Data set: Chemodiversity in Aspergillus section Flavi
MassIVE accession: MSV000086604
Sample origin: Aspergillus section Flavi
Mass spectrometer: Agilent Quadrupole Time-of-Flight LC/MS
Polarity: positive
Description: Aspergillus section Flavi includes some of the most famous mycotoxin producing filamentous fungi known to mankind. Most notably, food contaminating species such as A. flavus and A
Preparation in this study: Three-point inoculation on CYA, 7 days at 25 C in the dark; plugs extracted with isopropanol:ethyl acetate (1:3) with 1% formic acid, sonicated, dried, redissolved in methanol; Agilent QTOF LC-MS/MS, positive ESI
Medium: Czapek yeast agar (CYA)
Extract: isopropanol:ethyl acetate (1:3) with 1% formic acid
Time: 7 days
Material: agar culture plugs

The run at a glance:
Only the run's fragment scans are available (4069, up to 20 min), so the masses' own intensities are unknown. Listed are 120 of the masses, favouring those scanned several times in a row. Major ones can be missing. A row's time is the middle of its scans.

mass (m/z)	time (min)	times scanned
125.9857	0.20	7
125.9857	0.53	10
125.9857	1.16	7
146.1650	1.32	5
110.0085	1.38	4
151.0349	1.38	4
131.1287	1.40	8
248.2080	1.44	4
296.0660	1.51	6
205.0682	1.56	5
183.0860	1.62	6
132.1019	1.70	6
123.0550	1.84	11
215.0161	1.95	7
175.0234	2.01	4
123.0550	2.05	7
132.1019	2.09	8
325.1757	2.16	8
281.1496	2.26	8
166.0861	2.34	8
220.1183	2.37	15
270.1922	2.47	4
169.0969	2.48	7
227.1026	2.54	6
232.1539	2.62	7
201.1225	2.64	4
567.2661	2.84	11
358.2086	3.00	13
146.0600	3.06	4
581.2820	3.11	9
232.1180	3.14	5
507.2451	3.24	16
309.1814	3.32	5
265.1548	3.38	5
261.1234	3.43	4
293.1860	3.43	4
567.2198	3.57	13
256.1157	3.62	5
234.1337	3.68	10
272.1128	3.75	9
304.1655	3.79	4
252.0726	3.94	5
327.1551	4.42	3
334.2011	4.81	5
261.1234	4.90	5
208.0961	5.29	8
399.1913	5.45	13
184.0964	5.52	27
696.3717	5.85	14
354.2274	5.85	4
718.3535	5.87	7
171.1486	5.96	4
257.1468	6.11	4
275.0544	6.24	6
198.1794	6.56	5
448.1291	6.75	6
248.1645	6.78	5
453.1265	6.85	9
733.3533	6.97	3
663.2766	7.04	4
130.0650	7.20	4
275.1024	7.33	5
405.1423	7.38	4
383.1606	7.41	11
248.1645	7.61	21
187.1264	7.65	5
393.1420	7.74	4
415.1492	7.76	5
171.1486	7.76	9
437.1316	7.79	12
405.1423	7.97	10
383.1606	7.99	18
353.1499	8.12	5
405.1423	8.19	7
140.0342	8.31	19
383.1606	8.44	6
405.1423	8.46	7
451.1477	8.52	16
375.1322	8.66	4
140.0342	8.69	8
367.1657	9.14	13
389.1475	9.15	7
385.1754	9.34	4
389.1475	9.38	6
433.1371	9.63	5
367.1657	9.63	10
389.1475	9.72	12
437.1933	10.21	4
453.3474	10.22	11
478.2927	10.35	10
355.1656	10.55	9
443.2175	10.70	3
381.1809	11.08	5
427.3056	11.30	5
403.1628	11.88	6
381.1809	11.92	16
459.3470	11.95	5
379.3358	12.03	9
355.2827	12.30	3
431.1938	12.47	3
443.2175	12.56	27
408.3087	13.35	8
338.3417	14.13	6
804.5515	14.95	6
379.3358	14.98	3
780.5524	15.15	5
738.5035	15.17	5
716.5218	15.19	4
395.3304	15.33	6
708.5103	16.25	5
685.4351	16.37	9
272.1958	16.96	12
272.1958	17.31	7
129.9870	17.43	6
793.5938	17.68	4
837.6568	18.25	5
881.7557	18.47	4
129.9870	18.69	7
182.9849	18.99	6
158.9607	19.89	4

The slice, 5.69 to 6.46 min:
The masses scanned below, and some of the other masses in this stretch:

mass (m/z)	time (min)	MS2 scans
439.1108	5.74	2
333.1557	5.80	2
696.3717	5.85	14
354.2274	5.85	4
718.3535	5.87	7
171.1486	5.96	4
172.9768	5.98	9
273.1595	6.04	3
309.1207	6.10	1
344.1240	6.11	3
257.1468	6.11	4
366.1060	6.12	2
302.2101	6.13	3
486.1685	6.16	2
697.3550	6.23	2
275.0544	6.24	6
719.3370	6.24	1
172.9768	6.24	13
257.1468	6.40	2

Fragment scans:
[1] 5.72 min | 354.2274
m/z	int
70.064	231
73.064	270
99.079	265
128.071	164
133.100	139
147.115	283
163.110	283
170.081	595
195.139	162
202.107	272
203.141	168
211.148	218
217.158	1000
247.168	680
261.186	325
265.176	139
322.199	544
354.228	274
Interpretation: Ion formula C19H32NO5+; adduct and structure open. Estimated probability 0.94.
Peaks: 99.079 = C6H11O+; 133.100 = C10H13+; 147.115 = C11H15+; 170.081 = C8H12NO3+; 202.107 = C9H16NO4+; 211.148 = C16H19+; 217.158 = C15H21O+; 247.168 = C16H23O2+; 322.199 = C18H28NO4+; 354.228 = precursor

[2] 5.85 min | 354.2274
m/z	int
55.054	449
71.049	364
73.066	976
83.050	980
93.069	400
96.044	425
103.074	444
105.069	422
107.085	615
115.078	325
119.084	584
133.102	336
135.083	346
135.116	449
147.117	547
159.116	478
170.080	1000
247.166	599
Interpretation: Ion formula probably C19H32NO5+. Estimated probability 0.86.
Peaks: 55.054 = C4H7+; 71.049 = C4H7O+; 83.050 = C5H7O+; 93.069 = C7H9+; 103.074 = C5H11O2+; 105.069 = C8H9+; 107.085 = C8H11+; 119.084 = C9H11+; 133.102 = C10H13+; 135.116 = C10H15+; 147.117 = C11H15+; 159.116 = C12H15+; 170.080 = C8H12NO3+

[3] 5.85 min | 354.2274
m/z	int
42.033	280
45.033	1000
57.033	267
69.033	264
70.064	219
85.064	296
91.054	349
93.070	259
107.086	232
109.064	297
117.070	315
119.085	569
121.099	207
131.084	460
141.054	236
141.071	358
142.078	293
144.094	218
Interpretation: Ion formula C19H32NO5+; adduct and structure open. Estimated probability 0.98.
Chance of each structure for C19H31NO5 [M+H]+: COC(CNCC1C(=O)OC2CC3(C)CCCC4(CO4)C3CC21)OC: 0.07; COC(CNCC1C(=O)OC2CC3=CCCC(C)C3(C)C(O)C21)OC: 0.07; COC(CNCC1C(=O)OC2CC3(C)CCCC(C)C34OC4C21)OC: 0.05; something else: 0.81
Peaks: 42.033 = C2H4N+; 45.033 = C2H5O+; 57.033 = C3H5O+; 69.033 = C4H5O+; 70.064 = C4H8N+; 85.064 = C5H9O+; 91.054 = C7H7+; 93.070 = C7H9+; 107.086 = C8H11+; 109.064 = C7H9O+; 117.070 = C9H9+; 119.085 = C9H11+; 131.084 = C10H11+; 141.054 = C7H9O3+; 142.078 = C11H10+•

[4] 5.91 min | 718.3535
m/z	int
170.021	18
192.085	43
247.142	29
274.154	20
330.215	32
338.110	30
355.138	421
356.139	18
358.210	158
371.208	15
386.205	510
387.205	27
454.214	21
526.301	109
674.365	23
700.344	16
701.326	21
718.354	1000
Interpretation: Tentative formulas, best first: C36H52N3O12+, score 0.57. The first would be C36H51N3O12 as [M+H]+. If C36H52N3O12+: fragments: 701.326 C36H49N2O12+, 674.365 C35H52N3O10+, 526.301 C27H44NO9+, 387.205 C25H27N2O2+, 386.205 C21H28N3O4+, 355.138 C17H23O8+, 192.085 C7H14NO5+. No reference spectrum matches.

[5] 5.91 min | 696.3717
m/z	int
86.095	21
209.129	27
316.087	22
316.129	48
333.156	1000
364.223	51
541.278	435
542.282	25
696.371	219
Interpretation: Tentative formulas, best first: C37H55NNaO10+, score 0.16. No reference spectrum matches.

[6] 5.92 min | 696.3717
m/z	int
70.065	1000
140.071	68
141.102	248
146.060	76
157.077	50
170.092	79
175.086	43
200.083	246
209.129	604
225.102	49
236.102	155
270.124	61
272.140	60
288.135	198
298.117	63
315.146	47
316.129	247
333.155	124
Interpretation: Fragments with one fitting formula: 141.102 C7H13N2O+, 70.065 C4H8N+. No formula scored well. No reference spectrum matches.

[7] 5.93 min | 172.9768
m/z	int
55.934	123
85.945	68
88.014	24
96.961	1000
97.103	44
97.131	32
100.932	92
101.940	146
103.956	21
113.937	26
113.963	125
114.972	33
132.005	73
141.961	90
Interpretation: Likely inorganic or metal-containing ion. Estimated probability 0.80.

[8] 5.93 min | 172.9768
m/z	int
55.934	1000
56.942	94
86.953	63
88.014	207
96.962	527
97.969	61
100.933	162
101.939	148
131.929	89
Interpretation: Likely inorganic or metal-containing ion. Estimated probability 0.80.

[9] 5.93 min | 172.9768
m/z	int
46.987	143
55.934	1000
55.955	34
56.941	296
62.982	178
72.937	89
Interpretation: Likely inorganic or metal-containing ion. Estimated probability 0.80.

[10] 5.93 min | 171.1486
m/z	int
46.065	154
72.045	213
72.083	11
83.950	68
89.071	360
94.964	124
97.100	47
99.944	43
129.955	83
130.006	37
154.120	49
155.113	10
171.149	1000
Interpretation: Likely formula C9H18N2O ([M+H]+, ion C9H19N2O+). A better scan would help confirm this. Estimated probability 0.92.
Chance of each structure for C9H18N2O [M+H]+: 3-Cyclohexyl-1,1-dimethylurea, CN(C)C(=O)NC1CCCCC1: 0.35; something else: 0.65
Peaks: 46.065 = C2H8N+; 72.045 = C3H6NO+; 89.071 = C3H9N2O+; 97.100 = C7H13+; 171.149 = precursor

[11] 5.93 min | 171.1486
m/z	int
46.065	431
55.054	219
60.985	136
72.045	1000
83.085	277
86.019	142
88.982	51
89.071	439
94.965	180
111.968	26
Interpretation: 3-Cyclohexyl-1,1-dimethylurea, CN(C)C(=O)NC1CCCCC1 or a close isomer (C9H18N2O, [M+H]+). Estimated probability 0.94.
Chance of each structure for C9H18N2O [M+H]+: 3-Cyclohexyl-1,1-dimethylurea, CN(C)C(=O)NC1CCCCC1: 0.45; something else: 0.55
Peaks: 46.065 = C2H8N+; 55.054 = C4H7+; 72.045 = C3H6NO+; 83.085 = C6H11+; 89.071 = C3H9N2O+

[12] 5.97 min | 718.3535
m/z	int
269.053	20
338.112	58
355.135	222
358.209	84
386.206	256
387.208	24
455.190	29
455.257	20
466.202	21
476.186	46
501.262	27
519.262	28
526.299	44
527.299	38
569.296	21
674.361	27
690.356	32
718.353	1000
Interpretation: Neutral losses: CO to 690.356, CO2 to 674.361. Tentative formulas, best first: C36H52N3O12+, score 0.11. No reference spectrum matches.

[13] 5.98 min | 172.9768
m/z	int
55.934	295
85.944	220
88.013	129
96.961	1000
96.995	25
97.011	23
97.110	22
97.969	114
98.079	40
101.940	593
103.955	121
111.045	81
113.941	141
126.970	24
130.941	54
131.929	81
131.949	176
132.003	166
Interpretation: Likely inorganic or metal-containing ion. Estimated probability 0.80.

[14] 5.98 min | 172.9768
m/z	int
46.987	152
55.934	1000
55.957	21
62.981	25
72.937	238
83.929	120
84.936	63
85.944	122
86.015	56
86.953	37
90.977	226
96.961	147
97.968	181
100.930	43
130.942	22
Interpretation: Likely inorganic or metal-containing ion. Estimated probability 0.80.

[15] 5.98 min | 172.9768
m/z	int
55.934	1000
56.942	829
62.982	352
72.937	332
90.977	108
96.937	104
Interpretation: Likely inorganic or metal-containing ion. Estimated probability 0.80.

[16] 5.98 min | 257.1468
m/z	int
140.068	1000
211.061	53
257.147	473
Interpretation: Ion formula probably C10H22N2NaO4+. Estimated probability 0.72.
Peaks: 140.068 = C5H11NNaO2+; 257.147 = precursor

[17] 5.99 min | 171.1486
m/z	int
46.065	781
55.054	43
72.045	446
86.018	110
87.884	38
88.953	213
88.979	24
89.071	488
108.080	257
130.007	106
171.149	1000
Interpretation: Likely formula C9H18N2O ([M+H]+, ion C9H19N2O+). Estimated probability 0.94.
Chance of each structure for C9H18N2O [M+H]+: 3-Cyclohexyl-1,1-dimethylurea, CN(C)C(=O)NC1CCCCC1: 0.22; something else: 0.78
Peaks: 46.065 = C2H8N+; 55.054 = C4H7+; 72.045 = C3H6NO+; 89.071 = C3H9N2O+; 108.080 = C7H10N+; 171.149 = precursor

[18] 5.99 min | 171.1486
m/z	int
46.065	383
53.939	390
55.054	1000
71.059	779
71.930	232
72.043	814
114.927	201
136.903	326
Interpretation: Likely formula C9H18N2O ([M+H]+, ion C9H19N2O+). Estimated probability 0.92. Class: Organic carbonic acids and derivatives. A better scan would help confirm this.
Chance of each structure for C9H18N2O [M+H]+: 3-Cyclohexyl-1,1-dimethylurea, CN(C)C(=O)NC1CCCCC1: 0.35; something else: 0.65
Peaks: 46.065 = C2H8N+; 55.054 = C4H7+; 72.043 = C3H6NO+

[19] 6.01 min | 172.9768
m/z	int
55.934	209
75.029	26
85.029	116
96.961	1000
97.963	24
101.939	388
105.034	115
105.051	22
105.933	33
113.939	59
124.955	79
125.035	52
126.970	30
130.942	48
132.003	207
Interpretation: Likely inorganic or metal-containing ion. Estimated probability 0.80.

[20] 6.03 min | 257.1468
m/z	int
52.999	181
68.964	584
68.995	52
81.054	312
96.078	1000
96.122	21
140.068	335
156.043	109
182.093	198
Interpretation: Ion formula probably C10H22N2NaO4+. A better scan would help confirm this. Estimated probability 0.81.
Peaks: 52.999 = CH2NaO+; 68.995 = CH2NaO2+; 96.078 = C4H11NNa+; 140.068 = C5H11NNaO2+

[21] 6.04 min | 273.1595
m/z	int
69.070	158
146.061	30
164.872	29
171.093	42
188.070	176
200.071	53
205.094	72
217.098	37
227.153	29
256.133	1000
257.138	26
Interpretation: Likely formula C16H20N2O2 ([M+H]+, ion C16H21N2O2+). Estimated probability 0.97.
Chance of each structure for C16H20N2O2 [M+H]+: CC(C)=CCc1cccc2[nH]cc(CC(N)C(=O)O)c12: 0.17; R-n-dmat, C=CC(C)(C)n1cc(CC(N)C(=O)O)c2ccccc21: 0.12; 2-amino-3-[1-(3-methylbut-2-enyl)indol-3-yl]propanoic acid, CC(C)=CCn1cc(CC(N)C(=O)O)c2ccccc21: 0.04; 7-(3-methylbut-2-enyl)-tryptophan, CC(C)=CCc1cccc2c(CC(N)C(=O)O)c[nH]c12: 0.04; CC(C)=CCc1ccc2c(CC(N)C(=O)O)c[nH]c2c1: 0.04; something else: 0.59
Peaks: 69.070 = C5H9+; 188.070 = C11H10NO2+; 256.133 = C16H18NO2+

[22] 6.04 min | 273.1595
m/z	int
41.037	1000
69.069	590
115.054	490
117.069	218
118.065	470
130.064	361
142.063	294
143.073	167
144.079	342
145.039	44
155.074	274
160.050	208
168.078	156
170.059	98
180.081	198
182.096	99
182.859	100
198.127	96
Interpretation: Likely formula C16H20N2O2 ([M+H]+, ion C16H21N2O2+). A better scan would help confirm this. Estimated probability 0.92.
Chance of each structure for C16H20N2O2 [M+H]+: CC(C)=CCc1cccc2[nH]cc(CC(N)C(=O)O)c12: 0.18; R-n-dmat, C=CC(C)(C)n1cc(CC(N)C(=O)O)c2ccccc21: 0.11; 2-amino-3-[1-(3-methylbut-2-enyl)indol-3-yl]propanoic acid, CC(C)=CCn1cc(CC(N)C(=O)O)c2ccccc21: 0.04; 7-(3-methylbut-2-enyl)-tryptophan, CC(C)=CCc1cccc2c(CC(N)C(=O)O)c[nH]c12: 0.03; CC(C)=CCc1ccc2c(CC(N)C(=O)O)c[nH]c2c1: 0.03; something else: 0.61
Peaks: 69.069 = C5H9+; 115.054 = C9H7+; 117.069 = C9H9+; 118.065 = C8H8N+; 130.064 = C9H8N+; 143.073 = C10H9N+•; 145.039 = C8H5N2O+; 170.059 = C11H8NO+; 180.081 = C13H10N+; 182.096 = C13H12N+; 198.127 = C14H16N+

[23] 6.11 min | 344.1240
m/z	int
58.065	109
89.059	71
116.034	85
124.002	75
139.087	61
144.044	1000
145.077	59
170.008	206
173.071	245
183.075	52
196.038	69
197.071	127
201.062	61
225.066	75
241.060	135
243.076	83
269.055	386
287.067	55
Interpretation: Tentative formulas, best first: C17H18N3O5+, score 0.79. The first would be C17H17N3O5 as [M+H]+. If C17H18N3O5+: assigned ions: 269.055 C14H9N2O4+, 243.076 C13H11N2O3+, 241.060 C13H9N2O3+, 225.066 C13H9N2O2+, 197.071 C12H9N2O+, 183.075 C8H11N2O3+, 173.071 C10H9N2O+, 170.008 C6H4NO5+, 145.077 C9H9N2+, 144.044 C9H6NO+, 116.034 C4H6NO3+, 58.065 C3H8N+. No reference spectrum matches.

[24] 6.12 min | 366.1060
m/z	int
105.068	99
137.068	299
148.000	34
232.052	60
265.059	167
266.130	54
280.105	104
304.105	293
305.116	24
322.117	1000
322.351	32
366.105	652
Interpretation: Neutral losses: CO2 to 322.117, C3H2O3 to 280.105. Tentative formulas, best first: C15H22NNaO6P+, score 0.28; C17H17N3NaO5+, score 0.10. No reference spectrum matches.

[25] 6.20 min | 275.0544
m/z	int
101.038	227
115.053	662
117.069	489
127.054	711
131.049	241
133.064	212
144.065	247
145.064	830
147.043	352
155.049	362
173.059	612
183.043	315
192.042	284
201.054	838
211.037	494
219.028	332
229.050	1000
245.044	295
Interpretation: Likely formula C14H10O6 ([M+H]+, ion C14H11O6+). Estimated probability 0.92.
Chance of each structure for C14H10O6 [M+H]+: Parasperone A, O=c1cc(CO)oc2cc3cc(O)cc(O)c3c(O)c12: 0.14; 4,6,7,8,9-pentahydroxy-3-methylphenalen-1-one, CC1=CC(=O)c2c(O)c(O)c(O)c3c(O)cc(O)c1c23: 0.04; something else: 0.82
Peaks: 101.038 = C8H5+; 115.053 = C9H7+; 127.054 = C10H7+; 131.049 = C9H7O+; 145.064 = C10H9O+; 147.043 = C9H7O2+; 155.049 = C11H7O+; 173.059 = C11H9O2+; 183.043 = C12H7O2+; 192.042 = C10H8O4+•; 201.054 = C12H9O3+; 219.028 = C11H7O5+; 229.050 = C13H9O4+; 245.044 = C13H9O5+

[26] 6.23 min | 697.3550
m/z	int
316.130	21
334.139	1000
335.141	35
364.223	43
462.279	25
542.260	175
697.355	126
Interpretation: No formula scored well. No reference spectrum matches.

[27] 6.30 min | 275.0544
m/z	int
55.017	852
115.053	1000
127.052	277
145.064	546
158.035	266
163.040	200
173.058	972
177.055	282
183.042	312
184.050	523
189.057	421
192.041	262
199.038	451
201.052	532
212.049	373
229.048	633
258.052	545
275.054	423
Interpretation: Ion formula C14H11O6+; adduct and structure open. Estimated probability 0.98.
Chance of each structure for C14H10O6 [M+H]+: 4,6,7,8,9-pentahydroxy-3-methylphenalen-1-one, CC1=CC(=O)c2c(O)c(O)c(O)c3c(O)cc(O)c1c23: 0.21; 3,4,5,6,7-pentahydroxy-9-methylphenalen-1-one, Cc1cc(O)c2c(O)c(O)c(O)c3c2c1C(=O)C=C3O: 0.06; Parasperone A, O=c1cc(O)c2c(O)c3c(O)cc(CO)oc3cc2c1: 0.05; something else: 0.68
Peaks: 55.017 = C3H3O+; 115.053 = C9H7+; 145.064 = C10H9O+; 158.035 = C10H6O2+•; 192.041 = C10H8O4+•; 199.038 = C12H7O3+; 229.048 = C13H9O4+; 258.052 = C14H10O5+•; 275.054 = precursor

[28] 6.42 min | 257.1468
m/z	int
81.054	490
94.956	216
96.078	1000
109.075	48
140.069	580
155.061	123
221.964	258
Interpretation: Ion formula probably C10H22N2NaO4+. A better scan would help confirm this. Estimated probability 0.86.
Peaks: 96.078 = C4H11NNa+; 109.075 = C6H9N2+; 140.069 = C5H11NNaO2+

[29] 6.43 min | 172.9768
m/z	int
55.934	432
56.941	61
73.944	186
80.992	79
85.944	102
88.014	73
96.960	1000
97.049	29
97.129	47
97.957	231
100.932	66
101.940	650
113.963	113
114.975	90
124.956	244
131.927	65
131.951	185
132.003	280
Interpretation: Likely inorganic or metal-containing ion. Estimated probability 0.80.

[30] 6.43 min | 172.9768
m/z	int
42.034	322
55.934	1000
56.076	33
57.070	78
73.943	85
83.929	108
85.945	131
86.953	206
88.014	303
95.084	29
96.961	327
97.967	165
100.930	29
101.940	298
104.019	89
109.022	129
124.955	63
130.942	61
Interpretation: Likely inorganic or metal-containing ion. Estimated probability 0.80.

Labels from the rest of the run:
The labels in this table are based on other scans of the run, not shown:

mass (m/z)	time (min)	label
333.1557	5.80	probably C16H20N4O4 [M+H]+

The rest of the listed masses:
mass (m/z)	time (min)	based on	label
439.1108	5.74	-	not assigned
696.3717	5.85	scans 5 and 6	not assigned
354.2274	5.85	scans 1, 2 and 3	C19H32NO5+
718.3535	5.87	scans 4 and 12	not assigned
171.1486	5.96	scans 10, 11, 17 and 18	3-Cyclohexyl-1,1-dimethylurea or an isomer, C9H18N2O [M+H]+
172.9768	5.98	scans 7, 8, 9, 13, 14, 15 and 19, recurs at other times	probably an inorganic or metal-containing ion (perhaps background, or a peak's tail)
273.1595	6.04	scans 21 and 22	probably C16H20N2O2 [M+H]+
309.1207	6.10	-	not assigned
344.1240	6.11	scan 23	not assigned
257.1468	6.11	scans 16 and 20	tentatively C10H22N2NaO4+
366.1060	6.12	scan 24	not assigned
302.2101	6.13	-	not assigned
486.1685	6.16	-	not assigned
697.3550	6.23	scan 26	not assigned
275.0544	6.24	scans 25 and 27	probably C14H10O6 [M+H]+
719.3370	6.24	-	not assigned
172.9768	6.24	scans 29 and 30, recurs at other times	probably an inorganic or metal-containing ion (perhaps background, or a peak's tail)
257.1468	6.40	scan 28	tentatively C10H22N2NaO4+